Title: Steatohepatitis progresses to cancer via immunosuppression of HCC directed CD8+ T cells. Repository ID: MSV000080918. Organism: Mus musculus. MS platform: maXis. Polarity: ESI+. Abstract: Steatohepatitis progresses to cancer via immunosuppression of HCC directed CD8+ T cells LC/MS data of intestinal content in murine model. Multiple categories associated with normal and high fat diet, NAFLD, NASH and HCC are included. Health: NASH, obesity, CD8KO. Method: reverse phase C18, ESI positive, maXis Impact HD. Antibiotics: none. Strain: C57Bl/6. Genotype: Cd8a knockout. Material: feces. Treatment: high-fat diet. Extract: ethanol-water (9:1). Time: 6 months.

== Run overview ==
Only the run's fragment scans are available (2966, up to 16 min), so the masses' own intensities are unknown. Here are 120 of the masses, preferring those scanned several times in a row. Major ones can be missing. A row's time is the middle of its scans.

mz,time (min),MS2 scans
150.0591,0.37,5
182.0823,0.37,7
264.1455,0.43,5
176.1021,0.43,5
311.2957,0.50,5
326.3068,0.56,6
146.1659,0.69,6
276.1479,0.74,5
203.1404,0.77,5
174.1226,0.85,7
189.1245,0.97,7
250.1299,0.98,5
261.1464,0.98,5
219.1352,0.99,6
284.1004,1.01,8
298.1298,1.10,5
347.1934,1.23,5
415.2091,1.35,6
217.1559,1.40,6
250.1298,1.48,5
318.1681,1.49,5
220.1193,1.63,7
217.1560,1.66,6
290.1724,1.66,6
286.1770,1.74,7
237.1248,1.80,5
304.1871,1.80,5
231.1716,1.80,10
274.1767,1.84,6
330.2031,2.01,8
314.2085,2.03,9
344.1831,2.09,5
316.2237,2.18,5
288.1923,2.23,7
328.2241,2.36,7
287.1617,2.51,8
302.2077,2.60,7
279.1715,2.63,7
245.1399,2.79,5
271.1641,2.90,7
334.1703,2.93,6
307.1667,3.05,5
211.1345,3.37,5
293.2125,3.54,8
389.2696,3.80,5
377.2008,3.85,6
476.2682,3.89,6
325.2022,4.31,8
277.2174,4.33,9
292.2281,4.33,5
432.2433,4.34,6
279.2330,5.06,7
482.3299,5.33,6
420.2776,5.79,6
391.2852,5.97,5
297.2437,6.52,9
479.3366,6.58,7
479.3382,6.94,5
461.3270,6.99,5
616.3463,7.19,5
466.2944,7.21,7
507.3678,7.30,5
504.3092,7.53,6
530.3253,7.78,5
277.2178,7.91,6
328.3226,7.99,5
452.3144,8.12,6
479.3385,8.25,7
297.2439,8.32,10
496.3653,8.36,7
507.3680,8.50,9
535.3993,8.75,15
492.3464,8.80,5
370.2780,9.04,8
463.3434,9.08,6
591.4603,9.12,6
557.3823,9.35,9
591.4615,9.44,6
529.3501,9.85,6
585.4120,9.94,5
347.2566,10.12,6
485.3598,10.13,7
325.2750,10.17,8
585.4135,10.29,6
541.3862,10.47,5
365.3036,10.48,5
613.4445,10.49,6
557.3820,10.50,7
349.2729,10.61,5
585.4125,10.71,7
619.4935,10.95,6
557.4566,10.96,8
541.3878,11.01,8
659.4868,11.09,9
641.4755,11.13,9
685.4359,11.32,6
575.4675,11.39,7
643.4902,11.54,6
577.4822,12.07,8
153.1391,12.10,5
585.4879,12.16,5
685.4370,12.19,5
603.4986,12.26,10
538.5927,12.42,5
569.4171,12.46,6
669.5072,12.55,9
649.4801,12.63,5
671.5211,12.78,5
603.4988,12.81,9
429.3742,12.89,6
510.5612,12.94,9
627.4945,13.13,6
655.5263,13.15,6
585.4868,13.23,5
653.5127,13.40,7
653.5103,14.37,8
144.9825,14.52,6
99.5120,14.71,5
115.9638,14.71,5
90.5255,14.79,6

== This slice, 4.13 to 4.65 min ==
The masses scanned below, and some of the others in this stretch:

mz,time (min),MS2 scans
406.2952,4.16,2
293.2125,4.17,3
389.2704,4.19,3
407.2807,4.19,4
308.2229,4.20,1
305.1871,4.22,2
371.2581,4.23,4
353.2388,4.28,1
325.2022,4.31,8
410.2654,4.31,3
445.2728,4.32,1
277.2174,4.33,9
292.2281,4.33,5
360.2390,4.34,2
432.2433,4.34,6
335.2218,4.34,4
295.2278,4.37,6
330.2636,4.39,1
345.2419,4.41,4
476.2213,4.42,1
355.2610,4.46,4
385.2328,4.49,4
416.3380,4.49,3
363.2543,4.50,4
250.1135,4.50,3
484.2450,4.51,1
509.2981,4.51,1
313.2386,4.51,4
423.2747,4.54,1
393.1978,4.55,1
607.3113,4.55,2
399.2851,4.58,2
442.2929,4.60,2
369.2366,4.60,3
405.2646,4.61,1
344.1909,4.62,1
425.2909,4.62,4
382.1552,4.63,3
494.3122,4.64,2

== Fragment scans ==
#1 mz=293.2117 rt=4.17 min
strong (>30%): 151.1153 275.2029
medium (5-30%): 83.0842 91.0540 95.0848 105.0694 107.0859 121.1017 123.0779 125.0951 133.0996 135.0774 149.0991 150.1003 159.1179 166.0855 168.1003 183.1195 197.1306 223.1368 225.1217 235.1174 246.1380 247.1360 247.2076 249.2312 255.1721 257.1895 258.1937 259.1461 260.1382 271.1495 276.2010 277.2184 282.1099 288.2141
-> Precursor loses H2O to 275.2029, 2 H2O to 257.1895, CH2O2 to 247.2076. Low-mass fragments fit 121.1017 C9H13+, 107.0859 C8H11+, 83.0842 C6H11+.

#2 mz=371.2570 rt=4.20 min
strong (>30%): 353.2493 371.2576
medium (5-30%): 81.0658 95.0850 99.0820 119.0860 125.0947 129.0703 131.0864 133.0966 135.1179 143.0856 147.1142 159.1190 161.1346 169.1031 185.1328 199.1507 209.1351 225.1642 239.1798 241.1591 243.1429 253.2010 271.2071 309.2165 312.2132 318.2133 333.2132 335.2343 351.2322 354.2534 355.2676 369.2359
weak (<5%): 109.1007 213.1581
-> The ion is C24H35O3+. (p = 0.97).
Peak assignments: m/z 95.0850 C7H11+; m/z 99.0820 C6H11O+; m/z 109.1007 C8H13+; m/z 119.0860 C9H11+; m/z 125.0947 C8H13O+; m/z 129.0703 C10H9+; m/z 131.0864 C10H11+; m/z 135.1179 C10H15+; m/z 143.0856 C11H11+; m/z 185.1328 C14H17+ (C10H18O3 lost); m/z 225.1642 C17H21+ (C7H14O3 lost); m/z 239.1798 C18H23+ (C6H12O3 lost); m/z 241.1591 C17H21O+ (C7H14O2 lost); m/z 271.2071 C19H27O+ (C5H8O2 lost); m/z 335.2343 C24H31O+ (2 H2O lost); m/z 353.2493 C24H33O2+ (H2O lost); m/z 371.2576 C24H35O3+ precursor

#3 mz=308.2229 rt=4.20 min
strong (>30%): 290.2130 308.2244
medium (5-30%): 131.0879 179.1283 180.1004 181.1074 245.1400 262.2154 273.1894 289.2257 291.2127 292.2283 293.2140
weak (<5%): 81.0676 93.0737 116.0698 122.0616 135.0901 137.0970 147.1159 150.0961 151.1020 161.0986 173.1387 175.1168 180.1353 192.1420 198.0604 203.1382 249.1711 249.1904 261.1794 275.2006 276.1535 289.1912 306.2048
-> C18H30NO3+; most likely C18H29NO3 as [M+H]+. No structure assigned.

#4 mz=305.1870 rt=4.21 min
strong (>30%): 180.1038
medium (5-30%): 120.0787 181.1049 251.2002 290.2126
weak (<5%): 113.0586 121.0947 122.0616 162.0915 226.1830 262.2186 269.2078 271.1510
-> Ion formula probably C17H25N2O3+. This scan alone may not settle the call. Much of the strong signal is not assigned to this ion.

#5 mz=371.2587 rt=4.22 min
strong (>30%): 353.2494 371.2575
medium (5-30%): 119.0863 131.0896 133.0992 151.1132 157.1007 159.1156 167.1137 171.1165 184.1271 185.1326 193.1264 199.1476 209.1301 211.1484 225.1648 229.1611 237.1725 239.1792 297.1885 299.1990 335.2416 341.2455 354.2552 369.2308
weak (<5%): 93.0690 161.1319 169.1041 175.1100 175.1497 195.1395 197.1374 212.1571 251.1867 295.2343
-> The ion is C24H35O3+. Possibly formed in the source. (p = 0.98).
Peak assignments: m/z 93.0690 C7H9+; m/z 119.0863 C9H11+; m/z 151.1132 C10H15O+; m/z 157.1007 C12H13+; m/z 159.1156 C12H15+; m/z 161.1319 C12H17+; m/z 171.1165 C13H15+; m/z 175.1100 C12H15O+ (C12H20O2 lost); m/z 175.1497 C13H19+ (C11H16O3 lost); m/z 185.1326 C14H17+ (C10H18O3 lost); m/z 195.1395 C12H19O2+ (C12H16O lost); m/z 199.1476 C15H19+ (C9H16O3 lost); m/z 209.1301 C16H17+ (C8H18O3 lost); m/z 211.1484 C16H19+ (C8H16O3 lost); m/z 225.1648 C17H21+ (C7H14O3 lost); m/z 229.1611 C16H21O+ (C8H14O2 lost); m/z 239.1792 C18H23+ (C6H12O3 lost); m/z 299.1990 C20H27O2+ (C4H8O lost); m/z 341.2455 C23H33O2+ (CH2O lost); m/z 353.2494 C24H33O2+ (H2O lost); m/z 371.2575 C24H35O3+ precursor

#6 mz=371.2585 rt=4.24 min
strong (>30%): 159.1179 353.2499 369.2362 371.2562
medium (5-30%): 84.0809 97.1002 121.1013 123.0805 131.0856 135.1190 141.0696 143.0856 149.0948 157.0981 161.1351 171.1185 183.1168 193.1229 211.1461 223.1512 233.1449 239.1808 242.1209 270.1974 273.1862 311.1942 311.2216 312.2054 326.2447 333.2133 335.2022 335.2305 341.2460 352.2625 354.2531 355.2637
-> The ion is C24H35O3+. Possibly formed in the source. (p = 0.96).
Peak assignments: m/z 97.1002 C7H13+; m/z 121.1013 C9H13+; m/z 123.0805 C8H11O+; m/z 131.0856 C10H11+; m/z 141.0696 C11H9+; m/z 143.0856 C11H11+; m/z 149.0948 C10H13O+; m/z 159.1179 C12H15+; m/z 171.1185 C13H15+; m/z 183.1168 C14H15+ (C10H20O3 lost); m/z 193.1229 C12H17O2+ (C12H18O lost); m/z 211.1461 C16H19+ (C8H16O3 lost); m/z 239.1808 C18H23+ (C6H12O3 lost); m/z 273.1862 C18H25O2+ (C6H10O lost); m/z 341.2460 C23H33O2+ (CH2O lost); m/z 353.2499 C24H33O2+ (H2O lost); m/z 371.2562 C24H35O3+ precursor

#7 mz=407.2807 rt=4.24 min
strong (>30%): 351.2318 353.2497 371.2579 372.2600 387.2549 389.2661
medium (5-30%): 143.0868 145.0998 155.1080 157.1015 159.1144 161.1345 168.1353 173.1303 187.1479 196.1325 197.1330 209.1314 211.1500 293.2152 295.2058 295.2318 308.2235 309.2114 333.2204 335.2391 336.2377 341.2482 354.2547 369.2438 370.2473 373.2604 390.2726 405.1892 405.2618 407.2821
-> The ion is C24H39O5+. (p = 1.00). Class: Steroids and steroid derivatives.
Peak assignments: m/z 143.0868 C11H11+; m/z 145.0998 C11H13+; m/z 155.1080 C9H15O2+; m/z 157.1015 C12H13+; m/z 187.1479 C14H19+; m/z 197.1330 C15H17+; m/z 209.1314 C16H17+; m/z 211.1500 C16H19+; m/z 295.2058 C21H27O+; m/z 335.2391 C24H31O+; m/z 341.2482 C23H33O2+; m/z 353.2497 C24H33O2+ (3 H2O lost); m/z 371.2579 C24H35O3+ (2 H2O lost); m/z 389.2661 C24H37O4+ (H2O lost); m/z 407.2821 C24H39O5+ precursor

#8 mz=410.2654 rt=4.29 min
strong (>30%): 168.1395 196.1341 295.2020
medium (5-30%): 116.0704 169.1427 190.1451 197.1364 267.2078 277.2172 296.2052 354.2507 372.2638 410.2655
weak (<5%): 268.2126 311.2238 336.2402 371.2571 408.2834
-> C21H36N3O5+; most likely C21H35N3O5 as [M+H]+. No structure assigned. (p = 0.96). Class: Carboxylic acids and derivatives.
Peak assignments: m/z 116.0704 C5H10NO2+; m/z 168.1395 C10H18NO+; m/z 190.1451 C9H20NO3+; m/z 196.1341 C11H18NO2+; m/z 277.2172 C18H29O2+ (C3H7N3O3 lost); m/z 295.2020 C16H27N2O3+ (C5H9NO2 lost); m/z 371.2571 C19H35N2O5+ (C2HN lost); m/z 410.2655 C21H36N3O5+ precursor

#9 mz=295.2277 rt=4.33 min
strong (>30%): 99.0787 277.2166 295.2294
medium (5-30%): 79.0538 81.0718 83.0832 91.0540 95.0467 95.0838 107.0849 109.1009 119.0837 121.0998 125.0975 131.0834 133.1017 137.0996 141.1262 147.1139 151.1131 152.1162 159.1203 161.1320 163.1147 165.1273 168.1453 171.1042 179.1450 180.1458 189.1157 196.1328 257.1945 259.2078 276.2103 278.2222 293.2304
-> The ion is C18H31O3+. (p = 1.00).
Peak assignments: m/z 79.0538 C6H7+; m/z 91.0540 C7H7+; m/z 95.0838 C7H11+; m/z 99.0787 C6H11O+ (C12H20O2 lost); m/z 107.0849 C8H11+ (C10H20O3 lost); m/z 109.1009 C8H13+ (C10H18O3 lost); m/z 119.0837 C9H11+ (C9H20O3 lost); m/z 121.0998 C9H13+ (C9H18O3 lost); m/z 125.0975 C8H13O+ (C10H18O2 lost); m/z 133.1017 C10H13+ (C8H18O3 lost); m/z 141.1262 C9H17O+ (C9H14O2 lost); m/z 151.1131 C10H15O+ (C8H16O2 lost); m/z 161.1320 C12H17+ (C6H14O3 lost); m/z 165.1273 C11H17O+ (C7H14O2 lost); m/z 259.2078 C18H27O+ (2 H2O lost); m/z 277.2166 C18H29O2+ (H2O lost); m/z 295.2294 C18H31O3+ precursor

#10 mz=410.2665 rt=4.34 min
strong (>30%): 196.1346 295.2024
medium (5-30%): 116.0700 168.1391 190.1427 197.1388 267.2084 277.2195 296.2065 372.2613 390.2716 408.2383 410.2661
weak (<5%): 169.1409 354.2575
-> C21H36N3O5+; most likely C21H35N3O5 as [M+H]+. No structure assigned. (p = 0.97).
Peak assignments: m/z 116.0700 C5H10NO2+; m/z 168.1391 C10H18NO+; m/z 190.1427 C9H20NO3+; m/z 196.1346 C11H18NO2+; m/z 295.2024 C16H27N2O3+ (C5H9NO2 lost); m/z 410.2661 C21H36N3O5+ precursor

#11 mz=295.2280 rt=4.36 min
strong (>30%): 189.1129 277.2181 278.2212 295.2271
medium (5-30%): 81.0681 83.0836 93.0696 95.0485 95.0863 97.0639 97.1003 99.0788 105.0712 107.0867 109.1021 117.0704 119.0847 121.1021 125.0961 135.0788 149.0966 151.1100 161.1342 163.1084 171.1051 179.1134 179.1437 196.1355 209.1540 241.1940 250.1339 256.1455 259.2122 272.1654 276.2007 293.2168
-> The ion is C18H31O3+. (p = 0.99).
Peak assignments: m/z 81.0681 C6H9+; m/z 93.0696 C7H9+; m/z 95.0485 C6H7O+; m/z 95.0863 C7H11+; m/z 97.0639 C6H9O+ (C12H22O2 lost); m/z 97.1003 C7H13+ (C11H18O3 lost); m/z 99.0788 C6H11O+ (C12H20O2 lost); m/z 105.0712 C8H9+ (C10H22O3 lost); m/z 107.0867 C8H11+ (C10H20O3 lost); m/z 109.1021 C8H13+ (C10H18O3 lost); m/z 117.0704 C9H9+; m/z 119.0847 C9H11+ (C9H20O3 lost); m/z 121.1021 C9H13+ (C9H18O3 lost); m/z 125.0961 C8H13O+ (C10H18O2 lost); m/z 135.0788 C9H11O+ (C9H20O2 lost); m/z 149.0966 C10H13O+ (C8H18O2 lost); m/z 151.1100 C10H15O+ (C8H16O2 lost); m/z 179.1437 C12H19O+ (C6H12O2 lost); m/z 209.1540 C13H21O2+ (C5H10O lost); m/z 241.1940 C18H25+ (3 H2O lost); m/z 277.2181 C18H29O2+ (H2O lost); m/z 295.2271 C18H31O3+ precursor

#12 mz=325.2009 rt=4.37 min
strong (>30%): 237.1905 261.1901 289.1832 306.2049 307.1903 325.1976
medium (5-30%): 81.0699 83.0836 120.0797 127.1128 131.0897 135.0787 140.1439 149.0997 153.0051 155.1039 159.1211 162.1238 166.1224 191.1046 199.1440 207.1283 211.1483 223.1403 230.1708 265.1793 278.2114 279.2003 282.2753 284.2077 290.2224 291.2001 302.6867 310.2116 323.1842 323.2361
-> Precursor loses H2O to 307.1903, C2H4O2 to 265.1793. Low-mass fragments fit 140.1439 C9H18N+.

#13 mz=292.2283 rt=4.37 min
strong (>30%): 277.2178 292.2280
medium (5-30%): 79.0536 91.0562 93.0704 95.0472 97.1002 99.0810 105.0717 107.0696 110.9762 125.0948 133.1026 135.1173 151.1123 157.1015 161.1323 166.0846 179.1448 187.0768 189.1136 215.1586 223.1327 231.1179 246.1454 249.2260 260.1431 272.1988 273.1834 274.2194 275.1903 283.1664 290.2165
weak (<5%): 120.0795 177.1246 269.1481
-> Ion formula probably C18H30NO2+.

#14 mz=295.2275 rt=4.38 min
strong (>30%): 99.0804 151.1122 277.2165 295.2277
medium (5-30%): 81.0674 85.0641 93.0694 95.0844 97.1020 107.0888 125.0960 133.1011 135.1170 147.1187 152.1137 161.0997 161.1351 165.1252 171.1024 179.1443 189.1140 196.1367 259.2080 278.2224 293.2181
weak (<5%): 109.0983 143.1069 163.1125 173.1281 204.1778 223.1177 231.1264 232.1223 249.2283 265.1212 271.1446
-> The ion is C18H31O3+. (p = 1.00).
Peak assignments: m/z 85.0641 C5H9O+; m/z 93.0694 C7H9+; m/z 95.0844 C7H11+; m/z 97.1020 C7H13+ (C11H18O3 lost); m/z 99.0804 C6H11O+ (C12H20O2 lost); m/z 125.0960 C8H13O+ (C10H18O2 lost); m/z 133.1011 C10H13+ (C8H18O3 lost); m/z 135.1170 C10H15+ (C8H16O3 lost); m/z 143.1069 C8H15O2+ (C10H16O lost); m/z 151.1122 C10H15O+ (C8H16O2 lost); m/z 163.1125 C11H15O+ (C7H16O2 lost); m/z 171.1024 C9H15O3+ (C9H16 lost); m/z 179.1443 C12H19O+ (C6H12O2 lost); m/z 259.2080 C18H27O+ (2 H2O lost); m/z 277.2165 C18H29O2+ (H2O lost); m/z 295.2277 C18H31O3+ precursor

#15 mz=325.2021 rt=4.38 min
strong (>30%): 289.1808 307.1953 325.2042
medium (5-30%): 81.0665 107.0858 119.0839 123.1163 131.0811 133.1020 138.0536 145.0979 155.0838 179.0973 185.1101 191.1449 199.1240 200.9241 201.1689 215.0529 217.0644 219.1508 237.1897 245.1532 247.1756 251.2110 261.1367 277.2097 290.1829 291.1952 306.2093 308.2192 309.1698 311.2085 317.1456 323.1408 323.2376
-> Ion formula probably C18H29O5+. This scan alone may not settle the call.

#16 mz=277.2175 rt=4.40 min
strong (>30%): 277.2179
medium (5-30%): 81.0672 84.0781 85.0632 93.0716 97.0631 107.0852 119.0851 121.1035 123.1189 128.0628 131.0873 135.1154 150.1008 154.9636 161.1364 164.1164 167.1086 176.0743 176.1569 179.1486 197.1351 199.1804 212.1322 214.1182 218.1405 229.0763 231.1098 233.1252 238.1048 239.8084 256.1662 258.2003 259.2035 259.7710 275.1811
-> Ion formula probably C18H29O2+.

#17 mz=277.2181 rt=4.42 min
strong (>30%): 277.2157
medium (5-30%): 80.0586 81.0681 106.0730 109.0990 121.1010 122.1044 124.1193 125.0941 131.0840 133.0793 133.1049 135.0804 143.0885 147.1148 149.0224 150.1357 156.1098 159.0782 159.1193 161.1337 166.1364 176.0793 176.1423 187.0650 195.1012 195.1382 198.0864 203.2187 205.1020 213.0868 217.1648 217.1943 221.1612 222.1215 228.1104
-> Ion formula probably C18H29O2+. This scan alone may not settle the call.

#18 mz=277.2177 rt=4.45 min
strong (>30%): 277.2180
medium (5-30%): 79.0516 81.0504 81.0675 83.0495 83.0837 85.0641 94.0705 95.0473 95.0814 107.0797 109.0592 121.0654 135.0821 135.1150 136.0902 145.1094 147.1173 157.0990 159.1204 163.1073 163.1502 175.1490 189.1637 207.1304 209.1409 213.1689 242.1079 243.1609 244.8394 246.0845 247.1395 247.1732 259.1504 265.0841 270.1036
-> Ion formula probably C18H29O2+. This scan alone may not settle the call.

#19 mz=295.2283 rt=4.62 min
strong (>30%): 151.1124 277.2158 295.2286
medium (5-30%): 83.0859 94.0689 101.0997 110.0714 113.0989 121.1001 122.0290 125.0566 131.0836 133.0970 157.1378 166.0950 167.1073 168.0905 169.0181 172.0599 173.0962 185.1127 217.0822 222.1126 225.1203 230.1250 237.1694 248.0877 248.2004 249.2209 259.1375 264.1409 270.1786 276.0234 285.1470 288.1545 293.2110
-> Ion formula probably C18H31O3+. Much of the strong signal is not assigned to this ion.

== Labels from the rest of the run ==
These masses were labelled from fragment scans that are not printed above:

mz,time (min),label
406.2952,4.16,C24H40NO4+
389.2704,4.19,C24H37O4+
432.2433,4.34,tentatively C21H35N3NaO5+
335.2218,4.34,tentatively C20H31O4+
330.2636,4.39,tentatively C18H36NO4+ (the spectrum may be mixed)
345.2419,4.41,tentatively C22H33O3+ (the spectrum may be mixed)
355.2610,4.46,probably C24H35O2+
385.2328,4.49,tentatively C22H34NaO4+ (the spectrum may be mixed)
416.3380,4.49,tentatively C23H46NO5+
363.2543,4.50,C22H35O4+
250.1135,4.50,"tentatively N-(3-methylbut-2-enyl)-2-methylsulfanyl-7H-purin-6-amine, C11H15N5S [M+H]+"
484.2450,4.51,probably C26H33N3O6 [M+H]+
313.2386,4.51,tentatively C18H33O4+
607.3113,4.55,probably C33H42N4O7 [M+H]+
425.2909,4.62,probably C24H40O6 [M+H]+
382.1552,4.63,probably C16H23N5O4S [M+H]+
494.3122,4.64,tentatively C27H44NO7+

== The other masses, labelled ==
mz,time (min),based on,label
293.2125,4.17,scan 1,not assigned
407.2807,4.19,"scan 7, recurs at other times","C24H39O5+ (perhaps background, or a peak's tail)"
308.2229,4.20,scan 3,probably C18H29NO3 [M+H]+
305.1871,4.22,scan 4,tentatively C17H25N2O3+ (the spectrum may be mixed)
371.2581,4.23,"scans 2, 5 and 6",C24H35O3+
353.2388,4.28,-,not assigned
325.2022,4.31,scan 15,tentatively C18H29O5+
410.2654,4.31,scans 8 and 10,probably C21H35N3O5 [M+H]+
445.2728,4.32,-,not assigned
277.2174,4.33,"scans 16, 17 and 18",tentatively C18H29O2+
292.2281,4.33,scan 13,tentatively C18H30NO2+
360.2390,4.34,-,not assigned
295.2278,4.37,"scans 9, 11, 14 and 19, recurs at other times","C18H31O3+ (perhaps background, or a peak's tail)"
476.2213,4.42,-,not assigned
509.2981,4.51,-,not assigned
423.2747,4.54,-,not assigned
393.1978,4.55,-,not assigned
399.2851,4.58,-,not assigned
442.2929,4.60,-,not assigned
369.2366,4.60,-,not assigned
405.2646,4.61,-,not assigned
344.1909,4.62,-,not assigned